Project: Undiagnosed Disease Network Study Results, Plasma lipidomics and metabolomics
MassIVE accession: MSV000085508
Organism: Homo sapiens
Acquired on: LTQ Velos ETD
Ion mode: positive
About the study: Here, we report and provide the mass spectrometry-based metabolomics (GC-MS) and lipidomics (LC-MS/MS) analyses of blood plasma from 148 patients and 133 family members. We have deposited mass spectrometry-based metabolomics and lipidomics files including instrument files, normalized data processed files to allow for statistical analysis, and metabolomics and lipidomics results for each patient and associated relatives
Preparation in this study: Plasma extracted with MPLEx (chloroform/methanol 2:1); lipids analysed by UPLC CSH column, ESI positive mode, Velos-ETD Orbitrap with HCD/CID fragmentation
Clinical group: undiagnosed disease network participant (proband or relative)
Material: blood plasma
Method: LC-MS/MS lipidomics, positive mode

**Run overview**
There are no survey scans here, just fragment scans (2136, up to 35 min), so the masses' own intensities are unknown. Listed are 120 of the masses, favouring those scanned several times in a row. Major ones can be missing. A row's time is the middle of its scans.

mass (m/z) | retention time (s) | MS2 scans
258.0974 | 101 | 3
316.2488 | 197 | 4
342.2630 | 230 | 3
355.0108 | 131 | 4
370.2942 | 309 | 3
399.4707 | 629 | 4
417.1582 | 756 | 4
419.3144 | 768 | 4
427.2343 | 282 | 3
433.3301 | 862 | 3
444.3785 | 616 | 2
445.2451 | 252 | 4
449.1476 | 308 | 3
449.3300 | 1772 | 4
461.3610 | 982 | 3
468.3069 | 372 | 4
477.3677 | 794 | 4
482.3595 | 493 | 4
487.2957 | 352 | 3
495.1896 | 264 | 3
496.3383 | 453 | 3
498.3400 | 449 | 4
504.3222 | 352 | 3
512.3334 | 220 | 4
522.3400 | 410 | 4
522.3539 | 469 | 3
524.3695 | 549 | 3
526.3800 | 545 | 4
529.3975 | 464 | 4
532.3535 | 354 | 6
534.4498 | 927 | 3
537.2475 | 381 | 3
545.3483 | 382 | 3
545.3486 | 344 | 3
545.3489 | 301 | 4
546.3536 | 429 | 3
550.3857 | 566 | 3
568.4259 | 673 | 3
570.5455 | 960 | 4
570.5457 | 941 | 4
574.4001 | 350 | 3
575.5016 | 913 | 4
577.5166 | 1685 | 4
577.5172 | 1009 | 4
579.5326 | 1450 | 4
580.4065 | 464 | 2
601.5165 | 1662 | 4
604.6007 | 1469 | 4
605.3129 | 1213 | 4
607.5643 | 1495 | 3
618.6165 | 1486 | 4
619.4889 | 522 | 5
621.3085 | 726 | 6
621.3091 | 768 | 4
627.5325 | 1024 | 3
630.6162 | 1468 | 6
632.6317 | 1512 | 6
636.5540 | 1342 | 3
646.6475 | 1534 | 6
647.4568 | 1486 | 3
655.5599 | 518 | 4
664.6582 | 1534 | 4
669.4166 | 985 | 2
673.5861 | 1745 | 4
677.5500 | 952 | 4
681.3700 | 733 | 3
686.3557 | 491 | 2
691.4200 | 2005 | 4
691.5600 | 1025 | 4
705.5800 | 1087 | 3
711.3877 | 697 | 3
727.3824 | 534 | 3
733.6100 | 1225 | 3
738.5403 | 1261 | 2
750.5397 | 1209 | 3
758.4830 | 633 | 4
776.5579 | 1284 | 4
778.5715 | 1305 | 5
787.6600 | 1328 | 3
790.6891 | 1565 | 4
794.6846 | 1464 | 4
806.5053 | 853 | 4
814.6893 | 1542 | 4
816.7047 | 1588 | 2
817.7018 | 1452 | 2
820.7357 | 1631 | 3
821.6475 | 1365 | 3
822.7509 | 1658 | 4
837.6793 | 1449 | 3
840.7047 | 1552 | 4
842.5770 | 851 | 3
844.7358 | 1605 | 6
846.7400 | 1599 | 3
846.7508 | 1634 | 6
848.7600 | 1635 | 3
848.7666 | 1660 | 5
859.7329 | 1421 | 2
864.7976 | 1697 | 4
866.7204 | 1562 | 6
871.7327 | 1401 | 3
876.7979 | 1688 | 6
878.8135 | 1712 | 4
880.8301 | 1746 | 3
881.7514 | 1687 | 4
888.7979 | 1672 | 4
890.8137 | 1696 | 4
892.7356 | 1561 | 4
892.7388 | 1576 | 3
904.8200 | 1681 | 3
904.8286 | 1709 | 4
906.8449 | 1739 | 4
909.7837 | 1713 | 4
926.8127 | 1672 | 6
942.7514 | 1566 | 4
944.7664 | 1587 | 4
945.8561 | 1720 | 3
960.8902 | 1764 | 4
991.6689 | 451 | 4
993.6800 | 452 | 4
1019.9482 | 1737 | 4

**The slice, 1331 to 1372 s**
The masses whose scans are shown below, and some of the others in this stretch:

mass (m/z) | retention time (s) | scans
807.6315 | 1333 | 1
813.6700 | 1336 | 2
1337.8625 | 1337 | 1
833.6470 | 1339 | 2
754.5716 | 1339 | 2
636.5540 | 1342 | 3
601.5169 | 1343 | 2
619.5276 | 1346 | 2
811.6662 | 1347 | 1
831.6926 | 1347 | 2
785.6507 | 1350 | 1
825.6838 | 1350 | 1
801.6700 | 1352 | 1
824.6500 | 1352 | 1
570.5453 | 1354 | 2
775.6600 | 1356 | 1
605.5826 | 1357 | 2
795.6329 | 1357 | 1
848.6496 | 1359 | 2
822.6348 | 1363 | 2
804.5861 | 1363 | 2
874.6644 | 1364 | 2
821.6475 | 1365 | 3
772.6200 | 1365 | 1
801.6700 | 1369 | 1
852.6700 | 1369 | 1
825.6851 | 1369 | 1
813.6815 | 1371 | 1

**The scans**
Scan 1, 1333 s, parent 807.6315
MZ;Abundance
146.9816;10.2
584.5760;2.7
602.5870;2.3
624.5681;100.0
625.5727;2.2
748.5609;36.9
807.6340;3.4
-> Tentatively the lipid SM 40:2;O2 (C45H89N2O6P, [M+Na]+).
Peak formulas, by exact mass:
146.9816 = C2H5NaO4P+
748.5609 = C42H80NNaO6P+ loss of C3H9N
807.6340 = C45H89N2NaO6P+ (precursor)

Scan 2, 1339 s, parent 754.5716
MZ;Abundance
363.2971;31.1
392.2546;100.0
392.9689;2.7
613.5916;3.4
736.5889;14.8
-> Best ion formula, uncertain: C43H81NO7P+.
Peak formulas, by exact mass:
392.2546 = C19H39NO5P+

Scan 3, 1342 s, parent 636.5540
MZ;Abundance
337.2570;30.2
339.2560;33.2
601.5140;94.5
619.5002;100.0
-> Best ion formula, uncertain: C39H74NO5+. Much of the strong signal is not assigned to this ion.

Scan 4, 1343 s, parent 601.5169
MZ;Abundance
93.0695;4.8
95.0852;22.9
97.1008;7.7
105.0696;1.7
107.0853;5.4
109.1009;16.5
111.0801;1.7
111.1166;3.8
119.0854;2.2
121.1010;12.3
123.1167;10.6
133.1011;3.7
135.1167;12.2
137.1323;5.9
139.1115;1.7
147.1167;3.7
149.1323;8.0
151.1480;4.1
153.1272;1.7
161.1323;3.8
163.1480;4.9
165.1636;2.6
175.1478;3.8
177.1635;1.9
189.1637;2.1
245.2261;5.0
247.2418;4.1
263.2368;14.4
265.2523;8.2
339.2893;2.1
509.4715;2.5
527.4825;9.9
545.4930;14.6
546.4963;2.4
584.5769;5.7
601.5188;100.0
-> Best ion formula, uncertain: C39H69O4+.
Peak formulas, by exact mass:
93.0695 = C7H9+
95.0852 = C7H11+
97.1008 = C7H13+
105.0696 = C8H9+
107.0853 = C8H11+
109.1009 = C8H13+
111.0801 = C7H11O+
111.1166 = C8H15+
119.0854 = C9H11+
121.1010 = C9H13+
123.1167 = C9H15+
133.1011 = C10H13+
135.1167 = C10H15+
137.1323 = C10H17+
139.1115 = C9H15O+
147.1167 = C11H15+
149.1323 = C11H17+
151.1480 = C11H19+
153.1272 = C10H17O+
161.1323 = C12H17+
163.1480 = C12H19+
165.1636 = C12H21+
175.1478 = C13H19+
177.1635 = C13H21+
189.1637 = C14H21+
245.2261 = C18H29+
247.2418 = C18H31+
263.2368 = C18H31O+
265.2523 = C18H33O+
339.2893 = C21H39O3+
509.4715 = C36H61O+ loss of C3H8O3
527.4825 = C36H63O2+ loss of C3H6O2
545.4930 = C36H65O3+ loss of C3H4O
601.5188 = C39H69O4+ (precursor)

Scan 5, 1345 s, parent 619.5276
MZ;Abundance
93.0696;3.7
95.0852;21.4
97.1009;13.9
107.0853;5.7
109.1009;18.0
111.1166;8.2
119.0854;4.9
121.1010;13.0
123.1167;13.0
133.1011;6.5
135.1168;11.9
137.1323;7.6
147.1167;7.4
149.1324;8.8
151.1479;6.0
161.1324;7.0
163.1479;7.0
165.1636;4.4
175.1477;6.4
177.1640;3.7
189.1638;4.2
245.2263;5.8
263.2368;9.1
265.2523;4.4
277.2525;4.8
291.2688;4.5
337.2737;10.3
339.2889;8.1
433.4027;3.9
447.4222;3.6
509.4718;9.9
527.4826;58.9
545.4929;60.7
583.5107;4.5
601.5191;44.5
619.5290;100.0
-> Likely formula C39H70O5 ([M+H]+, ion C39H71O5+).
Peak formulas, by exact mass:
93.0696 = C7H9+
95.0852 = C7H11+
97.1009 = C7H13+
107.0853 = C8H11+
109.1009 = C8H13+
111.1166 = C8H15+
119.0854 = C9H11+
121.1010 = C9H13+
123.1167 = C9H15+
133.1011 = C10H13+
135.1168 = C10H15+
137.1323 = C10H17+
147.1167 = C11H15+
149.1324 = C11H17+
151.1479 = C11H19+
161.1324 = C12H17+
163.1479 = C12H19+
165.1636 = C12H21+
175.1477 = C13H19+
177.1640 = C13H21+
189.1638 = C14H21+
245.2263 = C18H29+
263.2368 = C18H31O+
265.2523 = C18H33O+
277.2525 = C19H33O+
291.2688 = C20H35O+
337.2737 = C21H37O3+
339.2889 = C21H39O3+
433.4027 = C29H53O2+
509.4718 = C36H61O+
527.4826 = C36H63O2+ loss of C3H8O3
545.4929 = C36H65O3+ loss of C3H6O2
601.5191 = C39H69O4+ loss of H2O
619.5290 = C39H71O5+ (precursor)

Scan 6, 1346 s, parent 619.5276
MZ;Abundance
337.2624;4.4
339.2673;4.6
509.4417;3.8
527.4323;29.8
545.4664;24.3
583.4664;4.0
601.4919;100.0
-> Best ion formula, uncertain: C39H71O5+. Another ion of the same compound would help confirm this. Much of the strong signal is not assigned to this ion.

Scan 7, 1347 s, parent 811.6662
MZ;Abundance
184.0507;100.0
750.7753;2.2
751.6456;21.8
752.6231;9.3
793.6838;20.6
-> Probably SM 42:3;O2, C47H91N2O6P, as [M+H]+. A better scan would help confirm this.
Peak formulas, by exact mass:
184.0507 = C12H8O2+•
751.6456 = C45H88N2O4P+ loss of C2H4O2

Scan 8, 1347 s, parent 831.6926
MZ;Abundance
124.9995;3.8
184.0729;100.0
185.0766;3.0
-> Likely formula C47H95N2O7P ([M+H]+, ion C47H96N2O7P+).
Peak formulas, by exact mass:
184.0729 = C5H15NO4P+

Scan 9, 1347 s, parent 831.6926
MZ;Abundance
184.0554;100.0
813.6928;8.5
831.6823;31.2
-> Best ion formula, uncertain: C47H96N2O7P+. A better scan would help confirm this. Much of the strong signal is not assigned to this ion.

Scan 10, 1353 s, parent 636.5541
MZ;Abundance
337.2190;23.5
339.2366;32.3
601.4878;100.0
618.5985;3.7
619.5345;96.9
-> Comes out with scan 5, and together they fit one molecule, C39H70O5, as [M+H]+ there and [M+NH4]+ here. The ion is then C39H74NO5+.

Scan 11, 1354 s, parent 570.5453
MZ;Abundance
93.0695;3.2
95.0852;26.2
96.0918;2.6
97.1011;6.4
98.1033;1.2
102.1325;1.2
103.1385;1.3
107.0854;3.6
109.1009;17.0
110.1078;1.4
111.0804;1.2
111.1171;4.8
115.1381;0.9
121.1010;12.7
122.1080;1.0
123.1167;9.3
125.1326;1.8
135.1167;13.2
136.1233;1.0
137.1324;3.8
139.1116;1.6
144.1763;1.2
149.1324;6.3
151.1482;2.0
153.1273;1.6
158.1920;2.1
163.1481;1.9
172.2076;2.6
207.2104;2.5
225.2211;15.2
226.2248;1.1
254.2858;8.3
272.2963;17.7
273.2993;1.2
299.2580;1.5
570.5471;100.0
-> By mass alone: 163.1481 C12H19+, 153.1273 C10H17O+, 151.1482 C11H19+, 149.1324 C11H17+, 139.1116 C9H15O+, 137.1324 C10H17+, 135.1167 C10H15+, 125.1326 C9H17+, 123.1167 C9H15+, 121.1010 C9H13+, 111.1171 C8H15+, 109.1009 C8H13+, 107.0854 C8H11+, 97.1011 C7H13+, 95.0852 C7H11+, 93.0695 C7H9+. Formula: undetermined. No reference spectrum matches.

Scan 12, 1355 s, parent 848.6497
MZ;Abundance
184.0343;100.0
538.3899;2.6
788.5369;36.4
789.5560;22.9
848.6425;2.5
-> Best ion formula, uncertain: C50H91NO7P+. A better scan would help confirm this. Much of the strong signal is not assigned to this ion.

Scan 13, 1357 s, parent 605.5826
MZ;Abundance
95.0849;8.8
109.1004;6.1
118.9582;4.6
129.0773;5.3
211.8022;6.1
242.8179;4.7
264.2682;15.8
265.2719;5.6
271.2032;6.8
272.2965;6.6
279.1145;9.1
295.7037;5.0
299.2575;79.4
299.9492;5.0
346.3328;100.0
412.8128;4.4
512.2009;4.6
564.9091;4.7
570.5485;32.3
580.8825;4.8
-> By mass alone: 109.1004 C8H13+, 95.0849 C7H11+. Formula: undetermined. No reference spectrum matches.

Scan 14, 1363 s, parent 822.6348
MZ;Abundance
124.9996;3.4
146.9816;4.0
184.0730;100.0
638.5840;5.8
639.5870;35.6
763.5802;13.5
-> Tentatively the lipid PC O-40:5 (C48H88NO7P, [M+H]+).
Peak formulas, by exact mass:
184.0730 = C5H15NO4P+
638.5840 = C43H76NO2+
639.5870 = C47H75+

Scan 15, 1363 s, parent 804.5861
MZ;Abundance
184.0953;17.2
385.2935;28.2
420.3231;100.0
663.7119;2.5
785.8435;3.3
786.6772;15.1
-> Tentatively the lipid PE 42:5 (C47H84NO8P, [M+H-H2O]+).
Peak formulas, by exact mass:
420.3231 = C22H47NO4P+

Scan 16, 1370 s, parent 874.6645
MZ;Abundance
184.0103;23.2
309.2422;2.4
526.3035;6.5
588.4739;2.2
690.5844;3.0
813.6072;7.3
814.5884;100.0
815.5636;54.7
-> Best ion formula, uncertain: C52H93NO7P+. A better scan would help confirm this.
Peak formulas, by exact mass:
814.5884 = C49H83O7P+•

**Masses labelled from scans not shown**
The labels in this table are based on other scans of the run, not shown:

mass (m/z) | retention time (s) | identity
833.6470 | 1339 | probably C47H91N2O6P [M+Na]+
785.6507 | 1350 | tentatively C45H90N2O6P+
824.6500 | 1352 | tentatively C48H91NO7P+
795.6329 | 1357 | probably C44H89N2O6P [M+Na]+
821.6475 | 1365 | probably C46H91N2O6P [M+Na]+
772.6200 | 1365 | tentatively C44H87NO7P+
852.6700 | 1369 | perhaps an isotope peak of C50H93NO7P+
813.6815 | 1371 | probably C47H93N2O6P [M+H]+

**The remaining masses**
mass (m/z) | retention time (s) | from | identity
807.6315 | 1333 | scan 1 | tentatively SM 40:2;O2, C45H89N2O6P [M+Na]+
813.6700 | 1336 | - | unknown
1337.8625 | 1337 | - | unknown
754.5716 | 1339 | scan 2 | tentatively C43H81NO7P+
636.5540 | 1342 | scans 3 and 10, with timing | probably [M+NH4]+ of the molecule that gives 619.5276 (C39H70O5)
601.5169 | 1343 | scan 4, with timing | probably [M+H-H2O]+ of the molecule that gives 619.5276 (C39H70O5)
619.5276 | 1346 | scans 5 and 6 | probably C39H70O5 [M+H]+
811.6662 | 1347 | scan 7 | likely SM 42:3;O2, C47H91N2O6P [M+H]+
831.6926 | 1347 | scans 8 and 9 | probably C47H95N2O7P [M+H]+
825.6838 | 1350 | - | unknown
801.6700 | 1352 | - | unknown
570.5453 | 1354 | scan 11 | unknown
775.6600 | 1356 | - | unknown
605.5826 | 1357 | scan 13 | unknown
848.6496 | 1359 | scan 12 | tentatively C50H91NO7P+ (the spectrum may be mixed)
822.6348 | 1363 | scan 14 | tentatively PC O-40:5, C48H88NO7P [M+H]+
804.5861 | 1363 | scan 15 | tentatively PE 42:5, C47H84NO8P [M+H-H2O]+
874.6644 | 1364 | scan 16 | tentatively C52H93NO7P+
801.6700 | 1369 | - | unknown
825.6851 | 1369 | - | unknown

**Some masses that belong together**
- At 1346 s, 3 masses probably come from one molecule, C39H70O5: 619.5276 [M+H]+, 636.5540 [M+NH4]+ and 601.5169 [M+H-H2O]+.